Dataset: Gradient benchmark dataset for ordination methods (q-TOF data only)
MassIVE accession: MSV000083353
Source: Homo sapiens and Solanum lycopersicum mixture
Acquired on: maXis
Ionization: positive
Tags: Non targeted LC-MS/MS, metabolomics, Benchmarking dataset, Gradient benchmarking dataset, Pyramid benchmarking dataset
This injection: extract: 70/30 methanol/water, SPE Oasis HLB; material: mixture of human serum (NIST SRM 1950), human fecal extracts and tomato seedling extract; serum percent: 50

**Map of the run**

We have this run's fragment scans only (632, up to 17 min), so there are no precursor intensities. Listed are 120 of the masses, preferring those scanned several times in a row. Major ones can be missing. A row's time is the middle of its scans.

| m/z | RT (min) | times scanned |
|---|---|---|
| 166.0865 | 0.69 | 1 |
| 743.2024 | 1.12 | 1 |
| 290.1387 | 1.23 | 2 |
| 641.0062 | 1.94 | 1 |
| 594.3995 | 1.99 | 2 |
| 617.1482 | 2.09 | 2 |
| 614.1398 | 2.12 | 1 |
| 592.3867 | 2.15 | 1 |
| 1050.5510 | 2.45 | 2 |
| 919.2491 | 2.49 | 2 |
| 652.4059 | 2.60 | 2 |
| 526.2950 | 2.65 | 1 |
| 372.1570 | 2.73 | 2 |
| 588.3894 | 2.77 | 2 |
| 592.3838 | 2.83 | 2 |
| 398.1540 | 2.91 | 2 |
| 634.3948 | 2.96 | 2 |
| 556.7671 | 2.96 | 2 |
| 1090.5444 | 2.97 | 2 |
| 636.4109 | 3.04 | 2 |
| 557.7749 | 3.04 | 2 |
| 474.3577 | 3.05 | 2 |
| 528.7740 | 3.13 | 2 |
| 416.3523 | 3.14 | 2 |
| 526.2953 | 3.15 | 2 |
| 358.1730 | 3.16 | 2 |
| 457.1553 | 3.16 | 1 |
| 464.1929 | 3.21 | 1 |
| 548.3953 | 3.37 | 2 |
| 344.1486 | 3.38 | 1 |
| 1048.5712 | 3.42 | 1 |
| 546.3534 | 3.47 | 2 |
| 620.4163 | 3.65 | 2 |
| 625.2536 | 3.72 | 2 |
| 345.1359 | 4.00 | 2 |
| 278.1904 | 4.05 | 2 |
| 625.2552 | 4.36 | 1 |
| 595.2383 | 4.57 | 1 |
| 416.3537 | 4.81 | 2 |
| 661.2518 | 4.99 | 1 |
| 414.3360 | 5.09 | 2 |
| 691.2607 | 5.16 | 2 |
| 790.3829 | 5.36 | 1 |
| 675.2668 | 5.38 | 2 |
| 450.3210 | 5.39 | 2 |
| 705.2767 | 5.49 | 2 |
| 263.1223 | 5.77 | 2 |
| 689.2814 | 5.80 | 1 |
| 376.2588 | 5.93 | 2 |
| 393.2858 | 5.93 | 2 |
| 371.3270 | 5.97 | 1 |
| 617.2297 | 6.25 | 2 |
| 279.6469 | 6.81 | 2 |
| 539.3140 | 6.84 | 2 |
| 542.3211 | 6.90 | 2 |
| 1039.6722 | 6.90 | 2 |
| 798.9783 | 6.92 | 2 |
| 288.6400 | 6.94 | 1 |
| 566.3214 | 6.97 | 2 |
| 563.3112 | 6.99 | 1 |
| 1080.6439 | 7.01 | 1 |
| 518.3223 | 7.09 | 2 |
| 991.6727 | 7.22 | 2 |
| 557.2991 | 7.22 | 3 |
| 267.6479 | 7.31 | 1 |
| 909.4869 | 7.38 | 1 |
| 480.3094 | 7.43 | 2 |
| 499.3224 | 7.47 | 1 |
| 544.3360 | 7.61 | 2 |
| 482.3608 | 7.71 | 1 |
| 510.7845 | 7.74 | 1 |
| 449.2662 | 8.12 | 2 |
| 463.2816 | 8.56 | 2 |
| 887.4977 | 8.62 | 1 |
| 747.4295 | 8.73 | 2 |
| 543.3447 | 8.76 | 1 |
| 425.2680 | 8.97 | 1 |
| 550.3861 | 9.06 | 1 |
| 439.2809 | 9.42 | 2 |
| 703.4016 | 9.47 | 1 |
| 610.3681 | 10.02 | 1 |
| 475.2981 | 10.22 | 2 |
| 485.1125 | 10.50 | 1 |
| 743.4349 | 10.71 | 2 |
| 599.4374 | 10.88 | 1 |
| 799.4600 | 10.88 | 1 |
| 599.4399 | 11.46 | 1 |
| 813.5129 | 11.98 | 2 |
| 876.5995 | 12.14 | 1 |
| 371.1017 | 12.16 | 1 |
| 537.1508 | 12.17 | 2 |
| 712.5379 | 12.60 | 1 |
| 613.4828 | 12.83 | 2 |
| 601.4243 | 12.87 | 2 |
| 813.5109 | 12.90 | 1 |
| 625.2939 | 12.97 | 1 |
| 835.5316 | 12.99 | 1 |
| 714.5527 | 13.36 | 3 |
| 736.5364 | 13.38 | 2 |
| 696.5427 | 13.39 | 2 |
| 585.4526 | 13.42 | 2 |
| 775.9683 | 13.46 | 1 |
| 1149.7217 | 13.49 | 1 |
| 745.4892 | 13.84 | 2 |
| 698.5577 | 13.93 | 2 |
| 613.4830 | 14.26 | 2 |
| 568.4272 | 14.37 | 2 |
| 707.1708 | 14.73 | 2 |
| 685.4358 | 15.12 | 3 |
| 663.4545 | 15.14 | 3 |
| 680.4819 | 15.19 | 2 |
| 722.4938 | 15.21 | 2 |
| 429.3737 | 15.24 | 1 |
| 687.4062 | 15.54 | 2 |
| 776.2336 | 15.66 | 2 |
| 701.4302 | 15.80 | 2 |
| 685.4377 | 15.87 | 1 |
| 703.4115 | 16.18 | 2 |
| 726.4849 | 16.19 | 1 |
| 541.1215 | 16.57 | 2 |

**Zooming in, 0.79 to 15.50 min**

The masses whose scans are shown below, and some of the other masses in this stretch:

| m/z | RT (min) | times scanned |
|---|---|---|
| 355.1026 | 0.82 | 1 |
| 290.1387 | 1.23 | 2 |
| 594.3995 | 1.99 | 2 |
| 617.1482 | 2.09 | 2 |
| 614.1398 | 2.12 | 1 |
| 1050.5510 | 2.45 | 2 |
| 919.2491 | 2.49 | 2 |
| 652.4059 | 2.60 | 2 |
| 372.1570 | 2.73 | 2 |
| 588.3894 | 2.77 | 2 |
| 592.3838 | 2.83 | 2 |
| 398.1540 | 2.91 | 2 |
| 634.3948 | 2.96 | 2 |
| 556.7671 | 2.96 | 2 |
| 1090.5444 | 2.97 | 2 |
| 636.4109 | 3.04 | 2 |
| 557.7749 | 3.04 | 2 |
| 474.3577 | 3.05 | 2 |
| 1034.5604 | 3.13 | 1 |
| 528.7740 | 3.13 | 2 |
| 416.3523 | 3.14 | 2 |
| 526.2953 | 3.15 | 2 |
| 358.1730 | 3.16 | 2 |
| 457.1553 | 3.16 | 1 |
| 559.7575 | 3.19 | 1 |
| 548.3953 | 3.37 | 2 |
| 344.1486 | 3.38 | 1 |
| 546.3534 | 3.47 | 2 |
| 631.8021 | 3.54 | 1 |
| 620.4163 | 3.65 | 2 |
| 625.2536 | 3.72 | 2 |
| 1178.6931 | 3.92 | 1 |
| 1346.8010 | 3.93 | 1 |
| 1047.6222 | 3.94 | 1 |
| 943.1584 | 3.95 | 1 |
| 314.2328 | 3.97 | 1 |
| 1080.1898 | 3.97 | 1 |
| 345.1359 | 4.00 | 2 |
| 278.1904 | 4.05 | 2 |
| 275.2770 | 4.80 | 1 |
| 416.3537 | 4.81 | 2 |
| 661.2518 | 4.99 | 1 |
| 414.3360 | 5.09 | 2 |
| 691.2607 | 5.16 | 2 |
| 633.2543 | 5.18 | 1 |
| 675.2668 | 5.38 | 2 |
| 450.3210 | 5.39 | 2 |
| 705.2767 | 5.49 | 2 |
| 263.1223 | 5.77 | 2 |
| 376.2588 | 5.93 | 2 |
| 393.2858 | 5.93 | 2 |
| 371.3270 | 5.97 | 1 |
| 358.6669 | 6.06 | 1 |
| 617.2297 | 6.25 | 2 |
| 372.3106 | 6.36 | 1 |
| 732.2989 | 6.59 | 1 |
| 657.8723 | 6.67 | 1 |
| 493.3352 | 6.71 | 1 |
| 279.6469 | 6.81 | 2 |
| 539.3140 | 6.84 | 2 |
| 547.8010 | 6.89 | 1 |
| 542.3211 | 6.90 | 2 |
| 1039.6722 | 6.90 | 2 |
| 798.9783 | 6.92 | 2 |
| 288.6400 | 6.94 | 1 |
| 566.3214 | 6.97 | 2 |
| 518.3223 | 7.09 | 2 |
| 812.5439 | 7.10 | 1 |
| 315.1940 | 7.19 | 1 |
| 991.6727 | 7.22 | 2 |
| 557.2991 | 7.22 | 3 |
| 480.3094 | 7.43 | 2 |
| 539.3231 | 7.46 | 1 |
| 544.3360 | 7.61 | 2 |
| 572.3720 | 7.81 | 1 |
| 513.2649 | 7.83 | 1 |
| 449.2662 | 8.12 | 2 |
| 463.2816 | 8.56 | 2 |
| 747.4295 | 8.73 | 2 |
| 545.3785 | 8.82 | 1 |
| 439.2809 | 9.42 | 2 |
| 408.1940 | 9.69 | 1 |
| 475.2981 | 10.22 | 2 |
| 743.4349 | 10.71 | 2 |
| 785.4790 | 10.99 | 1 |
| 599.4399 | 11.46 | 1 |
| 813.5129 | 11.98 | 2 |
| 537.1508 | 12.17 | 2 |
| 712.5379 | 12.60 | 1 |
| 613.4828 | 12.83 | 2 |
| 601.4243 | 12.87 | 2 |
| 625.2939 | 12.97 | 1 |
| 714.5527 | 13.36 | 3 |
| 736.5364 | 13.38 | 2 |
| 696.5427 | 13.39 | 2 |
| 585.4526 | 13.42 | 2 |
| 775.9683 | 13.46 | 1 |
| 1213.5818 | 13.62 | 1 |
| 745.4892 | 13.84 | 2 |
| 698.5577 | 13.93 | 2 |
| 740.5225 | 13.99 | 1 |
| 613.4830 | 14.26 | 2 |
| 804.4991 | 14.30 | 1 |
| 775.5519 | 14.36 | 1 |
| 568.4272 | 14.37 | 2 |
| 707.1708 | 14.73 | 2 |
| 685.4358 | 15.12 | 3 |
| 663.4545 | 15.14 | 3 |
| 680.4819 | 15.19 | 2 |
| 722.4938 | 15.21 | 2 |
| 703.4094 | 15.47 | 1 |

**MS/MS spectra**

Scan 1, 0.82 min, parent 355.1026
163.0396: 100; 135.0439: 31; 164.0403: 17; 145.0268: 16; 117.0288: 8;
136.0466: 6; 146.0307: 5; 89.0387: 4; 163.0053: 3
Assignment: Ion formula probably C16H19O9+. A better scan would help confirm this.
Structure candidates for C16H18O9 [M+H]+, most likely first:
  Chlorogenic Acid, O=C(C=Cc1ccc(O)c(O)c1)OC1CC(O)(C(=O)O)CC(O)C1O 20%
  O=COC1(O)CC(O)C(O)C(OC(=O)C=Cc2ccc(O)c(O)c2)C1 4%
  Cryptochlorogenic acid, O=C(C=Cc1ccc(O)c(O)c1)OC1C(O)CC(O)(C(=O)O)CC1O 3%
  not listed 73%
Peak formulas, by exact mass:
  m/z 135.0439 C8H7O2+
  m/z 163.0396 C9H7O3+ (loss of C7H12O6)

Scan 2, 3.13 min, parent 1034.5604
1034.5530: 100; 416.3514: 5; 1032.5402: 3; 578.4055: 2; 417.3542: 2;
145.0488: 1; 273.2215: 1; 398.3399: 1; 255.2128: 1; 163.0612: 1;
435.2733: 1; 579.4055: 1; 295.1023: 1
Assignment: Likely Tomatine, CC1CCC2(NC1)OC1CC3C4CCC5CC(OC6OC(CO)C(OC7OC(CO)C(O)C(OC8OCC(O)C(O)C8O)C7OC7OC(CO)C(O)C(O)C7O)C(O)C6O)CCC5(C)C4CCC3(C)C1C2C or a close isomer (C50H83NO21, [M+H]+). Class: Steroids and steroid derivatives.
Peak formulas, by exact mass:
  m/z 145.0488 C6H9O4+
  m/z 273.2215 C19H29O+
  m/z 295.1023 C11H19O9+
  m/z 398.3399 C27H44NO+
  m/z 416.3514 C27H46NO2+
  m/z 435.2733 C25H39O6+
  m/z 578.4055 C33H56NO7+
  m/z 579.4055 C37H55O5+
  m/z 1034.5530 C50H84NO21+ precursor

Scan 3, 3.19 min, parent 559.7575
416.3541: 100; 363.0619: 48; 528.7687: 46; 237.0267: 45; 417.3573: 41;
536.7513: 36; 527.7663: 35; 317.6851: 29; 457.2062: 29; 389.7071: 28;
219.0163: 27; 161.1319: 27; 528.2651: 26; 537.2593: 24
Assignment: Small ions: 161.1319 C12H17+. Formula: undetermined. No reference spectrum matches.

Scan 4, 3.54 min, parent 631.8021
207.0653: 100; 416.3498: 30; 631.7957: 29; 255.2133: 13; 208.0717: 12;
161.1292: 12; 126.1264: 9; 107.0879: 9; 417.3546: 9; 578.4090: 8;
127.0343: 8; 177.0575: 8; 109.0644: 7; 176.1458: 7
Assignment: Formula: undetermined. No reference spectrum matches.

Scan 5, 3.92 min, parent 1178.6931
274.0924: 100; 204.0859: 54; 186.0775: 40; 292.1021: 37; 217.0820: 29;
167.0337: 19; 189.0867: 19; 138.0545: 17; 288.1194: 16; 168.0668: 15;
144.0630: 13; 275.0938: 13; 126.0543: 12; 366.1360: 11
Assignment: Formula: undetermined. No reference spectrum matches.

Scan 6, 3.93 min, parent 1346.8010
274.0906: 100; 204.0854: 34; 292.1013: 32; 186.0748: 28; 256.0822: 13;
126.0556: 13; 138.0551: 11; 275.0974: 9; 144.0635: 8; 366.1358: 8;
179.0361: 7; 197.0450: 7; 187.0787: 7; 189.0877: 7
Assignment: Small ions: 138.0551 C7H8NO2+, 126.0556 C6H8NO2+. Formula: undetermined. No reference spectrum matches.

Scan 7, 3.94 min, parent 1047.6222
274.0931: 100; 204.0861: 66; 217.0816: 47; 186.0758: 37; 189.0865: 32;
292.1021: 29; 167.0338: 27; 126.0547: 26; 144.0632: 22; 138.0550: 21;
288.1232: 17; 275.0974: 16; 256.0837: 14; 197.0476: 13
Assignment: Likely formula C52H94N2O21 ([M+H-2H2O]+, ion C52H91N2O19+).
Peak formulas, by exact mass:
  m/z 126.0547 C6H8NO2+
  m/z 138.0550 C7H8NO2+
  m/z 167.0338 C8H7O4+
  m/z 186.0758 C8H12NO4+
  m/z 189.0865 C7H13N2O4+
  m/z 197.0476 C12H7NO2+•
  m/z 204.0861 C8H14NO5+
  m/z 217.0816 C8H13N2O5+
  m/z 256.0837 C14H12N2O3+•
  m/z 274.0931 C11H16NO7+
  m/z 288.1232 C16H18NO4+
  m/z 292.1021 C11H18NO8+

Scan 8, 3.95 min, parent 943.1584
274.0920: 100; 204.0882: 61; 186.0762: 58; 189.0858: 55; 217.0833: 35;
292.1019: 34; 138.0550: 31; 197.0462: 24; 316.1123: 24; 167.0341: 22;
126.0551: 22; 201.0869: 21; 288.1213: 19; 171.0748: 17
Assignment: Small ions: 138.0550 C7H8NO2+, 126.0551 C6H8NO2+. Formula: undetermined. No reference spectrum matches.

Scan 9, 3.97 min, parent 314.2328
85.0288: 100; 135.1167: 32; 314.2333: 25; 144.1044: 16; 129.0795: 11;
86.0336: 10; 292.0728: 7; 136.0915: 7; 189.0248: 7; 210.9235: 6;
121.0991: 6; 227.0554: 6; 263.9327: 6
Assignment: Ion formula C17H32NO4+; adduct and structure open. Class: Fatty Acyls. A better scan would help confirm this.
Peak formulas, by exact mass:
  m/z 85.0288 C4H5O2+
  m/z 135.1167 C10H15+ (loss of C7H17NO4)
  m/z 314.2333 C17H32NO4+ precursor

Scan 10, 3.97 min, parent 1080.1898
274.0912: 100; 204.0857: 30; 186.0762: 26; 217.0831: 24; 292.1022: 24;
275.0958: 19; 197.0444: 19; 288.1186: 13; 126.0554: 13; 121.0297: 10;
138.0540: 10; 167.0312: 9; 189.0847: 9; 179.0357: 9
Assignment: Small ions: 126.0554 C6H8NO2+. Formula: undetermined. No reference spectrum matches.

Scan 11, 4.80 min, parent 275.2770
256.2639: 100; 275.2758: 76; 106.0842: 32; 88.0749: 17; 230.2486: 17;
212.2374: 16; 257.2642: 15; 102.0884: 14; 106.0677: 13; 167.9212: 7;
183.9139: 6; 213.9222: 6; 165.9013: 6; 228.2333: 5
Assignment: Formula: undetermined. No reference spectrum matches.

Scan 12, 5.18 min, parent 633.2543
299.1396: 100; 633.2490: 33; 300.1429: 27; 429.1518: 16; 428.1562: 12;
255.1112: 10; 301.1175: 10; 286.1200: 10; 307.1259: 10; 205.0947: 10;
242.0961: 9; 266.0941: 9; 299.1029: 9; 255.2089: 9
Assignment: Ion formula probably C33H37N4O9+. The call may need more than this one scan.
Peak formulas, by exact mass:
  m/z 242.0961 C18H12N+
  m/z 255.1112 C15H15N2O2+
  m/z 255.2089 C19H27+
  m/z 299.1029 C16H15N2O4+
  m/z 299.1396 C17H19N2O3+
  m/z 301.1175 C16H17N2O4+
  m/z 428.1562 C22H24N2O7+•
  m/z 633.2490 C33H37N4O9+ precursor

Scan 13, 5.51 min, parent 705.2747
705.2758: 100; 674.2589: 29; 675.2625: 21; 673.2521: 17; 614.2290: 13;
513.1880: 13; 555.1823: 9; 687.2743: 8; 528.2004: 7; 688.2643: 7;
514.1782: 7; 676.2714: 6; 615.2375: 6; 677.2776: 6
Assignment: Neutral losses: CO to 677.2776, CH2O to 675.2625. Formula: undetermined. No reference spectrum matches.

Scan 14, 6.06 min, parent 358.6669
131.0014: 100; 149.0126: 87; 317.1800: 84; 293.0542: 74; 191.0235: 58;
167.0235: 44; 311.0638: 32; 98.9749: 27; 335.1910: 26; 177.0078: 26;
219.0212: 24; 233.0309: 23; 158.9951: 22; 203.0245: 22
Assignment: Formula: undetermined. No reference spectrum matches.

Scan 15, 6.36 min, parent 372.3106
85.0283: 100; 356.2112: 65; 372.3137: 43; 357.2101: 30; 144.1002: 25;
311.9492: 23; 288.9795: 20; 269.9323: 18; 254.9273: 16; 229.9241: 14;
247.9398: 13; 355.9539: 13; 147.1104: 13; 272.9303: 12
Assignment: Ion formula probably C21H42NO4+.

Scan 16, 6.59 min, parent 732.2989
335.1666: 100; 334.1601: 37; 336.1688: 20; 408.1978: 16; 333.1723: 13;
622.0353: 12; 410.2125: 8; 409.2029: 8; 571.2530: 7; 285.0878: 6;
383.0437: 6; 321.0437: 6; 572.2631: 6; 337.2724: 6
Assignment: Candidate ion formulas, none certain: C38H47NNaO12+ 0.24. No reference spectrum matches.

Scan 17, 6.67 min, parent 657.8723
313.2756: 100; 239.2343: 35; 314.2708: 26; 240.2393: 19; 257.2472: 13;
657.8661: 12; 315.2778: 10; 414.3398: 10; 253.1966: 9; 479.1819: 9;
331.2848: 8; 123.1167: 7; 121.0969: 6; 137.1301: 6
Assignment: Small ions: 123.1167 C9H15+, 121.0969 C4H13N2O2+. Formula: undetermined. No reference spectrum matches.

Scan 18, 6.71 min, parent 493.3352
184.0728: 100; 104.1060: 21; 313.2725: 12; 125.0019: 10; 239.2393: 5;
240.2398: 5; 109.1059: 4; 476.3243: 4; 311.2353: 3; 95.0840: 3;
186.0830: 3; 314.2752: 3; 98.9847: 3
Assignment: Neutral losses: C6H12O6 to 313.2725. Small ions: 104.1060 C5H14NO+. Often a marker: 104.1060 (choline); isomers are possible. Formula: undetermined. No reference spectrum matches.

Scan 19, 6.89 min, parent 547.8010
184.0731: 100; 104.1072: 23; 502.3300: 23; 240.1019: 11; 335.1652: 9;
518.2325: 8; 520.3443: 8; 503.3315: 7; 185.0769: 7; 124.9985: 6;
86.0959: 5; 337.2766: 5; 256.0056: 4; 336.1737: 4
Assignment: Small ions: 104.1072 C5H14NO+, 86.0959 C5H12N+. Often a marker: 104.1072 (choline); isomers are possible. Formula: undetermined. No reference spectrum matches.

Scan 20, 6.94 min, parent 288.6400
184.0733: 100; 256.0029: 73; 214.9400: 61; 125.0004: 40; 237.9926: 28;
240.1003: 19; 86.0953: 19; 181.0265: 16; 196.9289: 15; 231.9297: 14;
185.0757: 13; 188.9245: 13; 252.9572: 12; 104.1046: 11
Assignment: Small ions: 86.0953 C5H12N+. Formula: undetermined. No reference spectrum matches.

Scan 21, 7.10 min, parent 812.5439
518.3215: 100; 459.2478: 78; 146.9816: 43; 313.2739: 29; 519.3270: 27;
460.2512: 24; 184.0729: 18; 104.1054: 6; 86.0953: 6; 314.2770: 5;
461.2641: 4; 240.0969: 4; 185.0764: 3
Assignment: Ion formula probably C44H79NO10P+. The call may need more than this one scan.
Peak formulas, by exact mass:
  m/z 86.0953 C5H12N+
  m/z 184.0729 C5H15NO4P+
  m/z 313.2739 C19H37O3+
  m/z 459.2478 C23H40O7P+
  m/z 461.2641 C23H42O7P+
  m/z 518.3215 C26H49NO7P+

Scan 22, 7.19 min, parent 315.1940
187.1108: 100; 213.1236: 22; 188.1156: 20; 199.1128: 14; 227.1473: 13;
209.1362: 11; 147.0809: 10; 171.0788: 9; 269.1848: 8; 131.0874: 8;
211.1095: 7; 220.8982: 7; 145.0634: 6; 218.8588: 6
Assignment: Ion formula probably C20H27O3+. The call may need more than this one scan.
Structure candidates for C20H28O4 [M+H-H2O]+, most likely first:
  CC(C)(O)c1ccc2c(c1)C(O)CC1C(C)(C(=O)O)CCCC21C 31%
  CC(C)(O)c1ccc2c(c1)CCC1C(C)(C(=O)O)CCC(O)C21C 5%
  not listed 64%
Peak formulas, by exact mass:
  m/z 147.0809 C10H11O+ (loss of C10H16O2)
  m/z 187.1108 C13H15O+ (loss of C7H12O2)

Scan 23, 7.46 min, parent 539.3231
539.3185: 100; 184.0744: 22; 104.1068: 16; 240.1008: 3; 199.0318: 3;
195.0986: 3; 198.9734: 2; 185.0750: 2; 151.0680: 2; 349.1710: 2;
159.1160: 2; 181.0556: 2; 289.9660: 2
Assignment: Small ions: 159.1160 C12H15+, 104.1068 C5H14NO+. Often a marker: 104.1068 (choline); isomers are possible. Formula: undetermined. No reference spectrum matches.

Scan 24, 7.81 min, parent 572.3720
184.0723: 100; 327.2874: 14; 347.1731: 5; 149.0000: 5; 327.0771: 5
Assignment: A weak lead: LPC 22:4, C30H54NO7P, [M+H]+.
Peak formulas, by exact mass:
  m/z 149.0000 C4H6O4P+
  m/z 184.0723 C5H15NO4P+
  m/z 327.2874 C20H39O3+

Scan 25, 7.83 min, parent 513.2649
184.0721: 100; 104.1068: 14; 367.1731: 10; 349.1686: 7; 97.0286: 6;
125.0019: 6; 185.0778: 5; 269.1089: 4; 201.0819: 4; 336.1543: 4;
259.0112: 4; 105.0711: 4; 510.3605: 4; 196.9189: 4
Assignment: Small ions: 104.1068 C5H14NO+, 97.0286 C5H5O2+. Formula: undetermined. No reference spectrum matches.

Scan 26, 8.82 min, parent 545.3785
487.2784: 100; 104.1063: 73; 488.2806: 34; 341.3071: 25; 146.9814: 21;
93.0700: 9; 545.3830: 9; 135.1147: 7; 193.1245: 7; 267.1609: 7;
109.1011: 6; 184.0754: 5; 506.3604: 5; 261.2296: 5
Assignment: Small ions: 109.1011 C8H13+, 104.1063 C5H14NO+, 93.0700 C7H9+. Often a marker: 104.1063 (choline); isomers are possible. Formula: undetermined. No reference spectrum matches.

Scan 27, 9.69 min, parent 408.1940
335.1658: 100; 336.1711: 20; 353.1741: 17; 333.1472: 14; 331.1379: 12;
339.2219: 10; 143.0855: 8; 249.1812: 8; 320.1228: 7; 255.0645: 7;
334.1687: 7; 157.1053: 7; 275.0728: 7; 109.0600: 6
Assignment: Small ions: 143.0855 C11H11+. Formula: undetermined. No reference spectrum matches.

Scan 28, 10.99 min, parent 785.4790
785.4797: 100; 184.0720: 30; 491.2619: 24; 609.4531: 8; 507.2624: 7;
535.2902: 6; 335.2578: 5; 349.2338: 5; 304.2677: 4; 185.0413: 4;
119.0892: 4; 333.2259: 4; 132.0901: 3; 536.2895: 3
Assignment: Formula: undetermined. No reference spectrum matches.

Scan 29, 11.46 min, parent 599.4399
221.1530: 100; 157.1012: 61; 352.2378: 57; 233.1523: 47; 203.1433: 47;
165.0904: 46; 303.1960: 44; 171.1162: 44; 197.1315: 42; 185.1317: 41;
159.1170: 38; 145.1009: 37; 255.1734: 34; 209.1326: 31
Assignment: Small ions: 171.1162 C13H15+, 159.1170 C12H15+, 157.1012 C12H13+, 145.1009 C11H13+. Candidate ion formulas, none certain: C36H59N2O5+ 0.15. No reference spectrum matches.

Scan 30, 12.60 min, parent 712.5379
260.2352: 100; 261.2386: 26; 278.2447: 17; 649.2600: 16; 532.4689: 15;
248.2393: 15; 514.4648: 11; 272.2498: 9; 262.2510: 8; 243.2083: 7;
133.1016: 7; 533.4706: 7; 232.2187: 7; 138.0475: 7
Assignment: Ion formula probably C40H74NO9+. A better scan would help confirm this.
Peak formulas, by exact mass:
  m/z 133.1016 C10H13+
  m/z 260.2352 C18H30N+
  m/z 262.2510 C18H32N+

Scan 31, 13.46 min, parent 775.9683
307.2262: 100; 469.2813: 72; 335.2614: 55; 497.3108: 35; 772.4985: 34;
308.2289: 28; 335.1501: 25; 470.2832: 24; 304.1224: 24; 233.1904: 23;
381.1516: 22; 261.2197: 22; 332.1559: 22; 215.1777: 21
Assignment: Formula: undetermined. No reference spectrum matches.

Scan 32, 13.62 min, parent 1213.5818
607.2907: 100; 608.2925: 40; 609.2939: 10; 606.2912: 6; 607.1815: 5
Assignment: Ion formula probably C72H77N8O10+. Some main peaks are unassigned, so the spectrum may be mixed.

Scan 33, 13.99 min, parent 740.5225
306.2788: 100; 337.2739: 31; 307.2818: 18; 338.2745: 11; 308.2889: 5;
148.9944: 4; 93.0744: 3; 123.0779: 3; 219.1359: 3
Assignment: Likely LNAPE 18:2/N-18:2, CCCCCC=CCC=CCCCCCCCC(=O)NCCOP(=O)(O)OCC(O)COC(=O)CCCCCCCC=CCC=CCCCCC or a close isomer (C41H74NO8P, [M+H]+). Class: Glycerophospholipids.
Peak formulas, by exact mass:
  m/z 306.2788 C20H36NO+
  m/z 337.2739 C21H37O3+

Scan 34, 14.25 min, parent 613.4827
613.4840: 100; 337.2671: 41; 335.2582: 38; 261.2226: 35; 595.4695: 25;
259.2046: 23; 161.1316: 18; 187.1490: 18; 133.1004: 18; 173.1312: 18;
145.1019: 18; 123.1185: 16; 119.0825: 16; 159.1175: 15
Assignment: Ion formula C39H65O5+; adduct and structure open.

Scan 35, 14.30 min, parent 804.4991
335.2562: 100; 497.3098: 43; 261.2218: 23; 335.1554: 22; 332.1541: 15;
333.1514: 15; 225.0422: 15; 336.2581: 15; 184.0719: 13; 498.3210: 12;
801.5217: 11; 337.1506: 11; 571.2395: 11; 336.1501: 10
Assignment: Formula: undetermined. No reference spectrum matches.

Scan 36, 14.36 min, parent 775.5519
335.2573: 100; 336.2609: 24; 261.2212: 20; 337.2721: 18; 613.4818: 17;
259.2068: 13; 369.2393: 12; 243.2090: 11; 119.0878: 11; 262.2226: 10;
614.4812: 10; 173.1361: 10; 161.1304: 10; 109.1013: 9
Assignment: Small ions: 109.1013 C8H13+. Formula: undetermined. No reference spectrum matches.

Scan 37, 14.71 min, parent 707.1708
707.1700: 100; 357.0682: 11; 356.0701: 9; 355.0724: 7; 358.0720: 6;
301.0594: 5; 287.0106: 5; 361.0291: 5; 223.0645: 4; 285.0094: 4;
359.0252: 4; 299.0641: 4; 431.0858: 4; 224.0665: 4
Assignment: Candidate ion formulas, none certain: C34H31N2O15+ 0.10. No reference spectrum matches.

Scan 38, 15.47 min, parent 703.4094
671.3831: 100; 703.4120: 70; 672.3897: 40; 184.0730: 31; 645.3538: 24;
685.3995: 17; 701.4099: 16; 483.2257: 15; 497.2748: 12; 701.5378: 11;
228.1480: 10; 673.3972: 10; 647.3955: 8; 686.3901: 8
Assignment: Neutral losses: H2O to 685.3995, CH2O to 673.3972, CH4O to 671.3831. Formula: undetermined. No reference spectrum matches.

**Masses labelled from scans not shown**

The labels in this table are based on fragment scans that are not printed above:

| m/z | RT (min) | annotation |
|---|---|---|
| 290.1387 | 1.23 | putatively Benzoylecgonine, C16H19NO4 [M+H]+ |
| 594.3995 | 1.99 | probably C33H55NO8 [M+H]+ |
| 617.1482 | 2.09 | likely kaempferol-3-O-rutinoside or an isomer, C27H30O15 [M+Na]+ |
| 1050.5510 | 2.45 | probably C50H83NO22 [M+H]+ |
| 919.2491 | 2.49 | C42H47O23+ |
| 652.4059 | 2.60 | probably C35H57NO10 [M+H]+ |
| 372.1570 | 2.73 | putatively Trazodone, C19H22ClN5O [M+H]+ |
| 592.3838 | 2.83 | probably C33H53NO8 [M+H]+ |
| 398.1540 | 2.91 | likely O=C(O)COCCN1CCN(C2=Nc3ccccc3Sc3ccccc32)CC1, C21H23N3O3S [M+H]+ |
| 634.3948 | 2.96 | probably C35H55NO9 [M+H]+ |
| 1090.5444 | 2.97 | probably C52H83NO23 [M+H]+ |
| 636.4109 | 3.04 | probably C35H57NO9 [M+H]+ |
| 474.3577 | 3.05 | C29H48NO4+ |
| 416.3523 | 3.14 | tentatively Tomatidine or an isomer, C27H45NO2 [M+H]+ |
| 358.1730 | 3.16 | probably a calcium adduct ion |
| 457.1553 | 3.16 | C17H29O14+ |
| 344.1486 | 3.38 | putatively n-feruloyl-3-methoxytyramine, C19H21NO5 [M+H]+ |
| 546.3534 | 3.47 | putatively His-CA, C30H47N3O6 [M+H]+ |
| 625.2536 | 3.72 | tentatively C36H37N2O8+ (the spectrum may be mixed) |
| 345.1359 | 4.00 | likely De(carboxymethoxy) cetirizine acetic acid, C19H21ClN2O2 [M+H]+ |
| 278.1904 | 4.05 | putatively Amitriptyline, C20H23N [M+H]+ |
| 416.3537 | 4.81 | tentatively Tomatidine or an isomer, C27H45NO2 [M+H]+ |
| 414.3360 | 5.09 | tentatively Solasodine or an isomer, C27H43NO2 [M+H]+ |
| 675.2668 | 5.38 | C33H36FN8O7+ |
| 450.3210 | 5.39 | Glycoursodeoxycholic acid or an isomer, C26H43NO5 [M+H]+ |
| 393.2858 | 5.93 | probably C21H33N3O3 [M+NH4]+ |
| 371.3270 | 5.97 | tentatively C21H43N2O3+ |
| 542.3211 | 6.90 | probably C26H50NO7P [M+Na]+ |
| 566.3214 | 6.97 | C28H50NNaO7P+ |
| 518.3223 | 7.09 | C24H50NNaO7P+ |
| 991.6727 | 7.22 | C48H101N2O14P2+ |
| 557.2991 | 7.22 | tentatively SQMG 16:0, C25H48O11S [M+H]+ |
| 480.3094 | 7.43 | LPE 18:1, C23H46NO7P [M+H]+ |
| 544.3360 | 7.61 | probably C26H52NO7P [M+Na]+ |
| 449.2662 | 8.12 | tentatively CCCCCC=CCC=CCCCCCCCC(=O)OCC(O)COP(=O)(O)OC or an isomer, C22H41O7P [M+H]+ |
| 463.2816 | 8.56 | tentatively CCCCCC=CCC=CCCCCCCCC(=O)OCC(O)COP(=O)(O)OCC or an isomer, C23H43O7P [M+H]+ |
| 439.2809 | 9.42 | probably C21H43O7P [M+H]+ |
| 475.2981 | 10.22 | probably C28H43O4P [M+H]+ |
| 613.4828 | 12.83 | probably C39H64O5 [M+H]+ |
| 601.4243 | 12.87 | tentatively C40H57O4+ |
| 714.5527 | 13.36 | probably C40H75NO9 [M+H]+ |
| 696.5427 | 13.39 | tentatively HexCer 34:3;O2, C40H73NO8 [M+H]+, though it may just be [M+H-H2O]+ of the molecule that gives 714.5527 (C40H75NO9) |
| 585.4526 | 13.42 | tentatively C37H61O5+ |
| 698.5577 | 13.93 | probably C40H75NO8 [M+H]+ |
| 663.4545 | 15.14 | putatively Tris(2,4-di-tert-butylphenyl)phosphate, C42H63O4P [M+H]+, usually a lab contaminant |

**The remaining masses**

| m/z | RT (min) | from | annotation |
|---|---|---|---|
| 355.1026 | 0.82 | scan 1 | tentatively C16H19O9+ |
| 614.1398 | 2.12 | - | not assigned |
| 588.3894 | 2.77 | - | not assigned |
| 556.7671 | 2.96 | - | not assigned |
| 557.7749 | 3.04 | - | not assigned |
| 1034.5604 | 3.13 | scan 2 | likely Tomatine or an isomer, C50H83NO21 [M+H]+ |
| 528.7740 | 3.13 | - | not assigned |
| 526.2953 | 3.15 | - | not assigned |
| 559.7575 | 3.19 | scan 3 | not assigned |
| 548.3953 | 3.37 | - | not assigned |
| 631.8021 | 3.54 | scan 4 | not assigned |
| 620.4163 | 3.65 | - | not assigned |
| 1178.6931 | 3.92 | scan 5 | not assigned |
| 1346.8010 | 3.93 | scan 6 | not assigned |
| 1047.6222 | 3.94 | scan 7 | probably C52H94N2O21 [M+H-2H2O]+ |
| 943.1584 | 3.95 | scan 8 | not assigned |
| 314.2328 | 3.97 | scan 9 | probably C17H32NO4+ |
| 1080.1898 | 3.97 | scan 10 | not assigned |
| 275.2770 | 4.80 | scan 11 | not assigned |
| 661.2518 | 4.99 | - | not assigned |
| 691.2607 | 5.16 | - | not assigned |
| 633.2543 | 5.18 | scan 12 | tentatively C33H37N4O9+ |
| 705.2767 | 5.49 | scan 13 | not assigned |
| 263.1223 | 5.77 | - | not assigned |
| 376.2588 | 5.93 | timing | probably [M+H]+ of the molecule that gives 393.2858 (C21H33N3O3) |
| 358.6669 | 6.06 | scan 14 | not assigned |
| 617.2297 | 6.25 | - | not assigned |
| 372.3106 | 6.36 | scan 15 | tentatively C21H42NO4+ |
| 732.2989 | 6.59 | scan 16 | not assigned |
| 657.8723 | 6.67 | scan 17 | not assigned |
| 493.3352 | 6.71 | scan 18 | not assigned |
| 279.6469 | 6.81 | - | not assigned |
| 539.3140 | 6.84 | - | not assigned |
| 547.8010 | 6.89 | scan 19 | not assigned |
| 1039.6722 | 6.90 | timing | probably [2M+H]+ of the molecule that gives 542.3211 (C26H50NO7P) |
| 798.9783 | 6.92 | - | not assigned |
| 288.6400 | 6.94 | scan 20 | not assigned |
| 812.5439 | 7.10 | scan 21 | tentatively C44H79NO10P+ |
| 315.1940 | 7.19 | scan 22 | tentatively C20H27O3+ |
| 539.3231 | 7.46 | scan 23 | not assigned |
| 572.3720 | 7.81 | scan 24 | tentatively LPC 22:4, C30H54NO7P [M+H]+ |
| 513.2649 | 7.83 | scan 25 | not assigned |
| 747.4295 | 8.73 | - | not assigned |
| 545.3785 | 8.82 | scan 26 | not assigned |
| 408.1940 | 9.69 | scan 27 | not assigned |
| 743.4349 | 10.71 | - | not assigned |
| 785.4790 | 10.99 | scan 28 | not assigned |
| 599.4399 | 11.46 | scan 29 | not assigned |
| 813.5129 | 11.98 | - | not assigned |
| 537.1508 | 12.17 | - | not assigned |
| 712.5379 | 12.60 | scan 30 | tentatively C40H74NO9+ |
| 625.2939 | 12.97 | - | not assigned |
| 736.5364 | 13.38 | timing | probably [M+Na]+ of the molecule that gives 714.5527 (C40H75NO9) |
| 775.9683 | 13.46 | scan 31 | not assigned |
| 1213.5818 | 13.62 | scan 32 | tentatively C72H77N8O10+ (the spectrum may be mixed) |
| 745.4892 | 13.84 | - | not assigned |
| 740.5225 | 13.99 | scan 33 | likely LNAPE 18:2/N-18:2 or an isomer, C41H74NO8P [M+H]+ |
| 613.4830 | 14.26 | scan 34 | probably C39H65O5+ |
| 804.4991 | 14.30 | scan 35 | not assigned |
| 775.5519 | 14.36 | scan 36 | not assigned |
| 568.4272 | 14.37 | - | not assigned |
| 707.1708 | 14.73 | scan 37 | not assigned |
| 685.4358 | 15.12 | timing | probably [M+Na]+ of the molecule that gives 663.4545 (putatively Tris(2,4-di-tert-butylphenyl)phosphate), usually a lab contaminant |
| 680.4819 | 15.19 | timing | probably [M+NH4]+ of the molecule that gives 663.4545 (putatively Tris(2,4-di-tert-butylphenyl)phosphate), usually a lab contaminant |
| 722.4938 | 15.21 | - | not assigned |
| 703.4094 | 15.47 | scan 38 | not assigned |

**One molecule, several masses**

- At 5.93 min, 2 masses probably come from one molecule, C21H33N3O3: 393.2858 [M+NH4]+ and 376.2588 [M+H]+.
- At 6.90 min, 2 masses probably come from one molecule, C26H50NO7P: 542.3211 [M+Na]+ and 1039.6722 [2M+H]+.
- At 13.36 min, 2 masses probably come from one molecule, C40H75NO9: 714.5527 [M+H]+ and 736.5364 [M+Na]+.
- At 15.14 min, 3 masses probably come from one molecule, putatively Tris(2,4-di-tert-butylphenyl)phosphate (C42H63O4P), usually a lab contaminant: 663.4545 [M+H]+, 685.4358 [M+Na]+ and 680.4819 [M+NH4]+.